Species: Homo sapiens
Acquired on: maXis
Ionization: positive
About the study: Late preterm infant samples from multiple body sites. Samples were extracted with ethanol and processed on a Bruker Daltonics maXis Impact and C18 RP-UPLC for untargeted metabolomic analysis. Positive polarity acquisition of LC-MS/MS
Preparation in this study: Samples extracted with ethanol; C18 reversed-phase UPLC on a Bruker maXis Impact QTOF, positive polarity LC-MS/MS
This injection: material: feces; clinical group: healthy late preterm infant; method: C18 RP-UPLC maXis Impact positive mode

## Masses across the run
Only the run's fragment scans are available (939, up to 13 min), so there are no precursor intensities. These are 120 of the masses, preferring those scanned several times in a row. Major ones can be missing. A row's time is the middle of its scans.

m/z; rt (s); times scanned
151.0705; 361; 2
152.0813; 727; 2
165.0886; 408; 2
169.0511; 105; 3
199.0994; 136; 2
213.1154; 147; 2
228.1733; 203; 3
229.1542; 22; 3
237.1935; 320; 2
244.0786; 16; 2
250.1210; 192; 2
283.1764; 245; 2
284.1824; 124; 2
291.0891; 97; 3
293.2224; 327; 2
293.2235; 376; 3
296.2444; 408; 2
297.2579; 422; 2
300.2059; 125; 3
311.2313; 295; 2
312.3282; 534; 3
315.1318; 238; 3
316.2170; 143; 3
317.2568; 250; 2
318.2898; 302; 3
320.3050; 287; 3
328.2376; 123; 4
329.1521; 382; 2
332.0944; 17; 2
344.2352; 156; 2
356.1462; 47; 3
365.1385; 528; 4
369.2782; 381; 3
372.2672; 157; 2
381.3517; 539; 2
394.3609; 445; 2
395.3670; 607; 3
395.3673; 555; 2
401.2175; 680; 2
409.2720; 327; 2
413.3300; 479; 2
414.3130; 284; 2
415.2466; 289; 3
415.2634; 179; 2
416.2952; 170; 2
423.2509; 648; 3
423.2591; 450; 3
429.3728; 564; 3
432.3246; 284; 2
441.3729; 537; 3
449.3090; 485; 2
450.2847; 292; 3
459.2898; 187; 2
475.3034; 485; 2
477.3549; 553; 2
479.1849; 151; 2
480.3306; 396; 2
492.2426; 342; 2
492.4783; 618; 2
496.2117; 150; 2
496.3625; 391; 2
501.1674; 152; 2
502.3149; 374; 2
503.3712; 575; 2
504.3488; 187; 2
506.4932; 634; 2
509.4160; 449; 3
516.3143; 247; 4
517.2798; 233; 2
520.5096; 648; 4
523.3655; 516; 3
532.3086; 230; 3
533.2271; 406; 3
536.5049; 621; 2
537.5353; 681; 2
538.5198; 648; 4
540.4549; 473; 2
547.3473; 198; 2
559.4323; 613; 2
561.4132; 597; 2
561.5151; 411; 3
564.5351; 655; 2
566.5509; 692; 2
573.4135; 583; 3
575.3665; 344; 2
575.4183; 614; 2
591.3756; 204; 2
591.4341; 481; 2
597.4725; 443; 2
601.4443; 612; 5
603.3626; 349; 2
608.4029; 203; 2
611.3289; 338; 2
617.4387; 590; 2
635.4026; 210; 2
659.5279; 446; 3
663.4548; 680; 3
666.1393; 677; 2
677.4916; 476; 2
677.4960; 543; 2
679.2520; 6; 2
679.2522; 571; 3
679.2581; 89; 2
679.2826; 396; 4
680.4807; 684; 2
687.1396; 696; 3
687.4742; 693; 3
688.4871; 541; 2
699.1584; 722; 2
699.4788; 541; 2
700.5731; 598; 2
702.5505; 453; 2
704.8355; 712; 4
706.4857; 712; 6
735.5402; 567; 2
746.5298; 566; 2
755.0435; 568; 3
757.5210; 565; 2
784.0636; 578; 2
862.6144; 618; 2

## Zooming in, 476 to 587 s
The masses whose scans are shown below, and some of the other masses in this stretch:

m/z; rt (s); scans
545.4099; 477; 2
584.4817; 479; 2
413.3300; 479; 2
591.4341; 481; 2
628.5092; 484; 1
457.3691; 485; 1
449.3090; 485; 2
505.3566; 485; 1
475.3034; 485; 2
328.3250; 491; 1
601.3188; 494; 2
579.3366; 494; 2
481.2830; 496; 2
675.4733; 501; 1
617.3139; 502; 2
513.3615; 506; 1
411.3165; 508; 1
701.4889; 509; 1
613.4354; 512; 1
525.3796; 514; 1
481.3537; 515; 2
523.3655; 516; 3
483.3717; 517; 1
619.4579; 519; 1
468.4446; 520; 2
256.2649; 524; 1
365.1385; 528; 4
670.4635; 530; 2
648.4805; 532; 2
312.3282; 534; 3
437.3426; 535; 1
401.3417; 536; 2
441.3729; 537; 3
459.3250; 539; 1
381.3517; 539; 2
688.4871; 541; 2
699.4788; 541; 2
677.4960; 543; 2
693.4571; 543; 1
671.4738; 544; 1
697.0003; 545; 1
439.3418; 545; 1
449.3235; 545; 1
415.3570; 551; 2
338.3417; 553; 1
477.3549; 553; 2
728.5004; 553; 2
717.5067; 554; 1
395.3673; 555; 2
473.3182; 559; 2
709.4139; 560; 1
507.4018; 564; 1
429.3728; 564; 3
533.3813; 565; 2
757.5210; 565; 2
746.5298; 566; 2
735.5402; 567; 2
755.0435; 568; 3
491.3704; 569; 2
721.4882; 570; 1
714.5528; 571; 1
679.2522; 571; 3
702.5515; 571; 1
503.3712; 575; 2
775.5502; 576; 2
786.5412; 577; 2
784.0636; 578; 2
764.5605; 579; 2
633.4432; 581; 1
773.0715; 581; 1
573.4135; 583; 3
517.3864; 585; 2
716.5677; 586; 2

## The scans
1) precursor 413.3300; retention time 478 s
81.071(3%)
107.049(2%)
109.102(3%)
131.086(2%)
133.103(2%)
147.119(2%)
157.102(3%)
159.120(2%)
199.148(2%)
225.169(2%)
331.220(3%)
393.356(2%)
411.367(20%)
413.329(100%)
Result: By mass alone: 157.102 C12H13+, 131.086 C10H11+, 109.102 C8H13+.

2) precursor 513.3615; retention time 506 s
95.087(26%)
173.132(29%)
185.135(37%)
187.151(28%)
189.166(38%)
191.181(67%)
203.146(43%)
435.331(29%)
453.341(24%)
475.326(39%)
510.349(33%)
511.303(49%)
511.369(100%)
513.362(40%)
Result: Precursor loses C2H4O2 to 453.341. By mass alone: 173.132 C13H17+.

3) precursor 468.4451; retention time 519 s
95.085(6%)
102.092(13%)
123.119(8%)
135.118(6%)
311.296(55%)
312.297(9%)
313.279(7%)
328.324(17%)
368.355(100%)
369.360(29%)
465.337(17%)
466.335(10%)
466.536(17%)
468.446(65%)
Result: By mass alone: 102.092 C5H12NO+, 95.085 C7H11+.

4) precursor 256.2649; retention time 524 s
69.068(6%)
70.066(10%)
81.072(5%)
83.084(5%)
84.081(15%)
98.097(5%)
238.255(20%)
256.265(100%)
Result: Composition C16H34NO+; not identified further. This scan alone may not settle the call.

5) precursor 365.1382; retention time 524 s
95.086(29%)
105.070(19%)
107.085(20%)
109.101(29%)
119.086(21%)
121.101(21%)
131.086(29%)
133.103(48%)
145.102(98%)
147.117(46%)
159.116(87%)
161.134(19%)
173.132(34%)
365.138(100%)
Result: Best ion formula, uncertain: C22H21O5+.
Fragment ions:
  95.086 C7H11+
  105.070 C8H9+
  107.085 C8H11+
  109.101 C8H13+
  119.086 C9H11+
  121.101 C9H13+
  131.086 C10H11+
  147.117 C11H15+
  159.116 C12H15+
  365.138 precursor

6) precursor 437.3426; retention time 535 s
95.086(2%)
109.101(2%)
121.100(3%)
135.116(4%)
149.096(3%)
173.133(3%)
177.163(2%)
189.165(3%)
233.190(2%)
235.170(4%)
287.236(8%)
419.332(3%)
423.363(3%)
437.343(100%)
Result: Ion C30H45O2+, likely [M+H]+ of C30H44O2; structure open. This scan alone may not settle the call.
Chance of each structure for C30H44O2 [M+H]+:
  CC1CCC2(C)CCC3(C)C(=CC(=O)C4C5(C)C=CC(=O)C(C)(C)C5CCC43C)C2C1C (in silico), p=10%
  CC1(C)CCC2(C)CCC3(C)C(=CC(=O)C4C5(C)C=CC(=O)C(C)(C)C5CCC43C)C2C1 (in silico), p=9%
  other, p=81%
Fragment ions:
  95.086 C7H11+
  109.101 C8H13+
  121.100 C9H13+
  135.116 C10H15+
  149.096 C10H13O+
  173.133 C13H17+
  177.163 C13H21+
  233.190 C16H25O+
  235.170 C15H23O2+
  287.236 C20H31O+
  419.332 C30H43O+
  437.343 precursor

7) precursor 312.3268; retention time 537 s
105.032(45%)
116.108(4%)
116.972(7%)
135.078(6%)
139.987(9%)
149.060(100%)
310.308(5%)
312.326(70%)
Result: Best ion formula, uncertain: C20H42NO+. This scan alone may not settle the call.

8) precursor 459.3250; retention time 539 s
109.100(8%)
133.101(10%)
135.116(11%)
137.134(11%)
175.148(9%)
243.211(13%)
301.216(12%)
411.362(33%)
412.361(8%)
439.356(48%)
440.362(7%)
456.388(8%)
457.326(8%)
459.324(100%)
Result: Appears at about the same time as scan 6, and the two masses fit one molecule, C30H44O2, as [M+H]+ there and [M+Na]+ here. That would make the ion C30H44NaO2+.

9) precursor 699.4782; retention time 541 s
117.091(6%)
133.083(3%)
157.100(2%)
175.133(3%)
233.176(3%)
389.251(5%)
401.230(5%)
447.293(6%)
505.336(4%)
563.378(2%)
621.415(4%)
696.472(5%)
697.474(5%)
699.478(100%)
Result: Best ion formula, uncertain: C38H69NO8P+. What was isolated is the M+1 isotope of that ion.

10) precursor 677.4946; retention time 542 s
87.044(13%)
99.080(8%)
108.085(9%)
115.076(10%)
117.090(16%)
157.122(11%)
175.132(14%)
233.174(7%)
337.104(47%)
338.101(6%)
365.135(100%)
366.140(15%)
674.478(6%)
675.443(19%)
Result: By mass alone: 115.076 C6H11O2+, 87.044 C4H7O2+.

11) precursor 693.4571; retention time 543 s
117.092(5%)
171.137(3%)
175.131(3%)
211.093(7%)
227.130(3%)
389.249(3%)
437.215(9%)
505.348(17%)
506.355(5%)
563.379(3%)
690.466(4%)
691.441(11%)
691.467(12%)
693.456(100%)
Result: Best ion formula, uncertain: C37H66NaO10+.
Fragment ions:
  117.092 C6H13O2+
  171.137 C10H19O2+
  211.093 C9H16NaO4+
  389.249 C18H38NaO7+
  437.215 C21H34NaO8+
  505.348 C28H50NaO6+
  693.456 precursor

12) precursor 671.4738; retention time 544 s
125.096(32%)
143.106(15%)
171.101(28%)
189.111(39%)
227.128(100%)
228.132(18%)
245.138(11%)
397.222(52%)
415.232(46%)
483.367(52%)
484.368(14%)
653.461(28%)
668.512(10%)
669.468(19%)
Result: Best ion formula, uncertain: C37H67O10+.
Fragment ions:
  125.096 C8H13O+
  143.106 C8H15O2+
  171.101 C9H15O3+
  189.111 C9H17O4+
  227.128 C12H19O4+
  245.138 C12H21O5+
  397.222 C21H33O7+
  415.232 C21H35O8+
  483.367 C28H51O6+
  653.461 C37H65O9+

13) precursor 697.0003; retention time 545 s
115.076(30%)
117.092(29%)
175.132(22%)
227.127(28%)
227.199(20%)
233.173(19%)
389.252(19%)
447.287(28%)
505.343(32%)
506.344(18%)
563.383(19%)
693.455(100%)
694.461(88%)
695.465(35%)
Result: By mass alone: 117.092 C6H13O2+, 115.076 C6H11O2+.

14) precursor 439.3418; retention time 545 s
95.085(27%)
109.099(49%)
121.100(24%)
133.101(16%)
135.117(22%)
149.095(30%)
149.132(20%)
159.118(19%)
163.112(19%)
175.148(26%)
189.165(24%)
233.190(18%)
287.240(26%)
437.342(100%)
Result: By mass alone: 149.132 C11H17+, 135.117 C10H15+, 133.101 C10H13+, 121.100 C9H13+.

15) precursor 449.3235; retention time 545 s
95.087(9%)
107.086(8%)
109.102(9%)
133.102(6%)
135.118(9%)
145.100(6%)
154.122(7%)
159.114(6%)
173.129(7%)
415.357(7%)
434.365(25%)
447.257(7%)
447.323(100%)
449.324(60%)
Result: By mass alone: 145.100 C11H13+, 133.102 C10H13+, 109.102 C8H13+, 107.086 C8H11+.

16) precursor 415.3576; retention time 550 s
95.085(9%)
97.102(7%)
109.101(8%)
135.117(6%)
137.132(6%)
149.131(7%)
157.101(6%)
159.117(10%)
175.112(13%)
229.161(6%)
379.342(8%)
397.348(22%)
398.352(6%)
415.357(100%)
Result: Ion C28H47O2+, likely [M+H]+ of C28H46O2; structure open. Class: Steroids and steroid derivatives.
Chance of each structure for C28H46O2 [M+H]+:
  CC(C)C(C)CCC(C)C1CCC2C3C(C=O)=C4CC(O)CCC4(C)C3CCC12C, p=17%
  7-Ketocampesterol, CC(C)C(C)CCC(C)C1CCC2C3C(=O)C=C4CC(O)CCC4(C)C3CCC12C, p=12%
  CCC(CCCC1CCC2C3C(=O)C=C4CC(O)CCC4(C)C3CCC12C)C(C)C, p=3%
  other, p=68%
Fragment ions:
  95.085 C7H11+
  97.102 C7H13+
  109.101 C8H13+
  135.117 C10H15+
  137.132 C10H17+
  157.101 C12H13+
  159.117 C12H15+
  175.112 C12H15O+
  397.348 C28H45O+
  415.357 precursor

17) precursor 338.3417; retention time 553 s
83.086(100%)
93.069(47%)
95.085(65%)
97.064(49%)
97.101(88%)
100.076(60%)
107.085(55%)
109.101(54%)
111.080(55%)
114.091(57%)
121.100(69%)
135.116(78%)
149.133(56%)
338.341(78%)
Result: Ion C22H44NO+, likely [M+H]+ of C22H43NO; structure open.
Fragment ions:
  83.086 C6H11+
  93.069 C7H9+
  95.085 C7H11+
  97.064 C6H9O+
  97.101 C7H13+
  100.076 C5H10NO+
  107.085 C8H11+
  109.101 C8H13+
  111.080 C7H11O+
  114.091 C6H12NO+
  121.100 C9H13+
  135.116 C10H15+
  149.133 C11H17+
  338.341 precursor

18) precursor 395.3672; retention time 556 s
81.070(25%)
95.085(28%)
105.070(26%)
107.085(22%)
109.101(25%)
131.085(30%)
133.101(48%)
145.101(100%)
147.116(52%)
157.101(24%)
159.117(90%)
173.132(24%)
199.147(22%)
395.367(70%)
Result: Best ion formula, uncertain: C29H47+. Class: Steroids and steroid derivatives.
Chance of each structure:
  Ikshusterol, CCC(CCC(C)C1CCC2C3C(O)C=C4CC(O)CCC4(C)C3CCC12C)C(C)C as [M+H-2H2O]+, p=19%
  Stigmast-4-ene-3,6-diol, CCC(CCC(C)C1CCC2C3CC(O)C4=CC(O)CCC4(C)C3CCC12C)C(C)C as [M+H-2H2O]+, p=4%
  CCC(CCC(C)C1CCC2C3C=CC4=CC=CCC4(C)C3CCC12C)C(C)C as [M+H]+, p=4%
  other, p=73%
Fragment ions:
  81.070 C6H9+
  95.085 C7H11+
  105.070 C8H9+
  107.085 C8H11+
  109.101 C8H13+
  131.085 C10H11+
  133.101 C10H13+
  145.101 C11H13+
  147.116 C11H15+
  157.101 C12H13+
  159.117 C12H15+
  173.132 C13H17+
  199.147 C15H19+
  395.367 precursor

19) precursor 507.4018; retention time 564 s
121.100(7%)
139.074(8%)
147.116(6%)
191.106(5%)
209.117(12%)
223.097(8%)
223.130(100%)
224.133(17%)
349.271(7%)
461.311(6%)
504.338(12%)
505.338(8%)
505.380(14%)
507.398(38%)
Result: Ion C29H56NaO5+, likely [M+Na]+ of C29H56O5; structure open.
Fragment ions:
  121.100 C9H13+
  139.074 C6H12NaO2+
  147.116 C11H15+
  191.106 C12H15O2+
  209.117 C12H17O3+
  223.130 C11H20NaO3+
  349.271 C20H38NaO3+
  507.398 precursor

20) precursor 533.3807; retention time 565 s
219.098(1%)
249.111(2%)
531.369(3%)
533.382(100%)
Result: Best ion formula, uncertain: C30H54NaO6+. This ion alone may not settle the call.

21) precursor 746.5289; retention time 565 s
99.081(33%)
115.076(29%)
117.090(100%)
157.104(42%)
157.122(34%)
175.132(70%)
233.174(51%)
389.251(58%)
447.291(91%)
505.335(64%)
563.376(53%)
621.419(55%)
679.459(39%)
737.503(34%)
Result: By mass alone: 115.076 C6H11O2+, 99.081 C6H11O+.

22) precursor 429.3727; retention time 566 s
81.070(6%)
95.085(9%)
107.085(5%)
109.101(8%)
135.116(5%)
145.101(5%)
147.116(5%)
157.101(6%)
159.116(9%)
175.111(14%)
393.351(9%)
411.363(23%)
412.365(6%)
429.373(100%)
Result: [M+H]+ of C29H48O2; a weak lead is CCC(CCC(C)C1CCC2C3C(=O)C=C4CC(O)CCC4(C)C3CCC12C)C(C)C or something close to it.
Chance of each structure for C29H48O2 [M+H]+:
  CCC(CCC(C)C1CCC2C3C(=O)C=C4CC(O)CCC4(C)C3CCC12C)C(C)C, p=24%
  6alpha-hydroxystigmast-4-en-3-one, CCC(CCC(C)C1CCC2C3CC(O)C4=CC(=O)CCC4(C)C3CCC12C)C(C)C, p=10%
  CCC(CCC(C)C1CCC2C3C(C=O)=C4CC(O)CCC4(C)C3CCC12C)C(C)C, p=5%
  other, p=61%
Fragment ions:
  81.070 C6H9+
  95.085 C7H11+
  107.085 C8H11+
  109.101 C8H13+
  135.116 C10H15+
  145.101 C11H13+
  147.116 C11H15+
  157.101 C12H13+
  159.116 C12H15+
  175.111 C12H15O+
  393.351 C29H45+
  411.363 C29H47O+
  429.373 precursor

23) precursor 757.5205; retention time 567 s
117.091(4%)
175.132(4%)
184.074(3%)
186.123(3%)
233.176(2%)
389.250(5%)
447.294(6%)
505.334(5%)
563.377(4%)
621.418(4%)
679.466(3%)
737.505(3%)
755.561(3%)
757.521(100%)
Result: Best ion formula, uncertain: C42H75N2NaO6P+. This ion alone may not settle the call.
Fragment ions:
  117.091 C6H13O2+
  175.132 C9H19O3+
  447.294 C20H45N2NaO5P+
  505.334 C23H51N2NaO6P+
  621.418 C35H60NO6P+•
  757.521 precursor

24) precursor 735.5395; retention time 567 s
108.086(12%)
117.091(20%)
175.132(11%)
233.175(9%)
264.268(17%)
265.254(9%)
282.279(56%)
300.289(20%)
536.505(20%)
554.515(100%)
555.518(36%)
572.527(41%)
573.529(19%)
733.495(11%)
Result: Best ion formula, uncertain: C42H76N2O6P+. This scan alone may not settle the call.
Fragment ions:
  117.091 C6H13O2+
  175.132 C9H19O3+
  264.268 C18H34N+
  282.279 C18H36NO+
  300.289 C18H38NO2+
  536.505 C34H66NO3+

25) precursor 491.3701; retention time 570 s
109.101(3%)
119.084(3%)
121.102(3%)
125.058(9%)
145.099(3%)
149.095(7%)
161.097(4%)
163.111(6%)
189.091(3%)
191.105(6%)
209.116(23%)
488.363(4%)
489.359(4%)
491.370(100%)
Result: By mass alone: 121.102 C9H13+, 109.101 C8H13+.

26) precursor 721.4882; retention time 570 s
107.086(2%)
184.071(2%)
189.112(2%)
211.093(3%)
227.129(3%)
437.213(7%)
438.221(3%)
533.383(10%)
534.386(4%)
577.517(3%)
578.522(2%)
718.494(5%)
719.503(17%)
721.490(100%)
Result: Ion C39H70NaO10+, likely [M+Na]+ of C39H70O10; structure open. This ion alone may not settle the call.
Fragment ions:
  107.086 C8H11+
  189.112 C9H17O4+
  211.093 C9H16NaO4+
  227.129 C12H19O4+
  437.213 C21H34NaO8+
  438.221 C21H35NaO8+•
  721.490 precursor

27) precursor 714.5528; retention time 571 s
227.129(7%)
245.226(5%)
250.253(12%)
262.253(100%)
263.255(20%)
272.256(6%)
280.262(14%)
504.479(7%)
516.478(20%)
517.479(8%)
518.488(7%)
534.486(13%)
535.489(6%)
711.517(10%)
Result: Tentatively the lipid HexCer 34:2;O3 (C40H75NO9, [M+H]+).
Fragment ions:
  227.129 C12H19O4+
  245.226 C18H29+
  250.253 C17H32N+
  262.253 C18H32N+
  272.256 C16H34NO2+
  280.262 C18H34NO+
  504.479 C33H62NO2+
  516.478 C34H62NO2+
  534.486 C34H64NO3+

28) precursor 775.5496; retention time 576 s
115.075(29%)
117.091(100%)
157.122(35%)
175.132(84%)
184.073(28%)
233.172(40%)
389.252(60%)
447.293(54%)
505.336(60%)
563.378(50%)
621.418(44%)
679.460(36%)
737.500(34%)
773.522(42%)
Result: Unknown.

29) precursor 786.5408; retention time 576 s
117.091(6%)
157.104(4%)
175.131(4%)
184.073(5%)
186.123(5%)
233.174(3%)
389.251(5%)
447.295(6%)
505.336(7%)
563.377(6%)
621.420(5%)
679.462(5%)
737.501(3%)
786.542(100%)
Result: Best ion formula, uncertain: C44H78NNaO7P+. This ion alone may not settle the call.

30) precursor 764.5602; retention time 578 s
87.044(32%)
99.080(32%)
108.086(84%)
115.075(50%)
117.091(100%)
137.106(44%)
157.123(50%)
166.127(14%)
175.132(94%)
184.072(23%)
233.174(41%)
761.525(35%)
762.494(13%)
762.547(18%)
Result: Probably PC O-36:6, C44H78NO7P, as [M+H]+. This scan alone may not settle the call.
Fragment ions:
  87.044 C4H7O2+
  99.080 C6H11O+
  115.075 C6H11O2+
  117.091 C6H13O2+
  157.123 C9H17O2+
  175.132 C9H19O3+
  184.072 C5H15NO4P+
  233.174 C12H25O4+

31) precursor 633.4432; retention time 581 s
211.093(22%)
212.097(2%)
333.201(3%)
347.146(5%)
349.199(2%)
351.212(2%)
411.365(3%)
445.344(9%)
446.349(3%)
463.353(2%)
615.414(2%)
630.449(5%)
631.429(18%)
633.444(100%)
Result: Unassigned.

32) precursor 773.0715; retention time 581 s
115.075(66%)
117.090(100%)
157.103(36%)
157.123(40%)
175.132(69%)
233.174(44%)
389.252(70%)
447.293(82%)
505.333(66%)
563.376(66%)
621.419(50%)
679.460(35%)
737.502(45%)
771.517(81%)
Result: By mass alone: 157.123 C9H17O2+.

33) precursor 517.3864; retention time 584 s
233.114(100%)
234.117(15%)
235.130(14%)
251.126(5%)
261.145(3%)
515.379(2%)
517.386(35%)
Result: Ion C30H54NaO5+, likely [M+Na]+ of C30H54O5; structure open.
Fragment ions:
  233.114 C12H18NaO3+
  235.130 C12H20NaO3+
  517.386 precursor

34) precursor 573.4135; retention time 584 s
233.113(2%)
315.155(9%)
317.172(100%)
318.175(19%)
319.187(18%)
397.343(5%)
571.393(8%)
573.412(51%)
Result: Ion C33H58NaO6+, likely [M+Na]+ of C33H58O6; structure open.
Fragment ions:
  315.155 C17H24NaO4+
  317.172 C17H26NaO4+
  319.187 C17H28NaO4+
  397.343 C26H46NaO+
  573.412 precursor

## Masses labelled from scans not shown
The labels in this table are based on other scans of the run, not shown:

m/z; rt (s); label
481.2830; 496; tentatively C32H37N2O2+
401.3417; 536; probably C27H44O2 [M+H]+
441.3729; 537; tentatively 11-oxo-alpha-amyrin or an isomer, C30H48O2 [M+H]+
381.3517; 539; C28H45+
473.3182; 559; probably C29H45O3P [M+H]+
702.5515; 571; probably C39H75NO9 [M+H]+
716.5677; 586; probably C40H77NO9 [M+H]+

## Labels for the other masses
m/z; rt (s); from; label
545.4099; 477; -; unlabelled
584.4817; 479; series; likely an ethoxylated polymer, in a series with steps of C2H4O
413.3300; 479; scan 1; unlabelled
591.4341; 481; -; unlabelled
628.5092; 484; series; likely an ethoxylated polymer, in a series with steps of C2H4O
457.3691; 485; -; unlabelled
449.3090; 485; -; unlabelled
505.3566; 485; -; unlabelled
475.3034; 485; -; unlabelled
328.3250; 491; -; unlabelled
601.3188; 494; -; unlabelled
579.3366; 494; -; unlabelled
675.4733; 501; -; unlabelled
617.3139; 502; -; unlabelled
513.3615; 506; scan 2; unlabelled
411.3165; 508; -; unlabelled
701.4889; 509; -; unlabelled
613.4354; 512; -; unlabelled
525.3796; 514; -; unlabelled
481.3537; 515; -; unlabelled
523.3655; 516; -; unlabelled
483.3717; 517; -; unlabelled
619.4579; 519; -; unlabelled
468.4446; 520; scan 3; unlabelled
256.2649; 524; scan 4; probably C16H34NO+
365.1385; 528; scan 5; tentatively C22H21O5+
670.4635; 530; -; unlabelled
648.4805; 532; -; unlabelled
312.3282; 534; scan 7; tentatively C20H42NO+
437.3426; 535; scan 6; probably C30H44O2 [M+H]+
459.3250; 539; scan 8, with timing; probably [M+Na]+ of the molecule that gives 437.3426 (C30H44O2)
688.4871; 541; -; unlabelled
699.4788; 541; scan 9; perhaps an isotope peak of C38H69NO8P+
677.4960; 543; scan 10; unlabelled
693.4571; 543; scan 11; tentatively C37H66NaO10+
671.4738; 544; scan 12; tentatively C37H67O10+
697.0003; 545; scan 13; unlabelled
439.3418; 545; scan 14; unlabelled
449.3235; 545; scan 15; unlabelled
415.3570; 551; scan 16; probably C28H46O2 [M+H]+
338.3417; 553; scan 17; probably C22H43NO [M+H]+
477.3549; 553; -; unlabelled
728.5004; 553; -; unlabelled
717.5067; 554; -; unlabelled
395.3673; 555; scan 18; tentatively C29H47+
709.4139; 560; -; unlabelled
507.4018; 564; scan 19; probably C29H56O5 [M+Na]+
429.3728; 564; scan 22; tentatively CCC(CCC(C)C1CCC2C3C(=O)C=C4CC(O)CCC4(C)C3CCC12C)C(C)C or an isomer, C29H48O2 [M+H]+
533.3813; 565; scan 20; tentatively C30H54NaO6+
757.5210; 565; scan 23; tentatively C42H75N2NaO6P+
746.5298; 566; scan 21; unlabelled
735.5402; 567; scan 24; tentatively C42H76N2O6P+
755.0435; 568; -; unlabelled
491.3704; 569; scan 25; unlabelled
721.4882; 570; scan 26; probably C39H70O10 [M+Na]+
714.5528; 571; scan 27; tentatively HexCer 34:2;O3, C40H75NO9 [M+H]+
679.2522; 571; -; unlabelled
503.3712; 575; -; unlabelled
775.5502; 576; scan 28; unlabelled
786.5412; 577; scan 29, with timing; probably [M+Na]+ of the molecule that gives 764.5605 (likely PC O-36:6)
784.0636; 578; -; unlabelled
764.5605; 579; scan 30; likely PC O-36:6, C44H78NO7P [M+H]+
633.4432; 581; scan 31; unlabelled
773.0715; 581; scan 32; unlabelled
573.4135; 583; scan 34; probably C33H58O6 [M+Na]+
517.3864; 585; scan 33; probably C30H54O5 [M+Na]+

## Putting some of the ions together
- At 535 s, 2 masses probably come from one molecule, C30H44O2: 437.3426 [M+H]+ and 459.3250 [M+Na]+.
- At 579 s, 2 masses probably come from one molecule, likely PC O-36:6 (C44H78NO7P): 764.5605 [M+H]+ and 786.5412 [M+Na]+.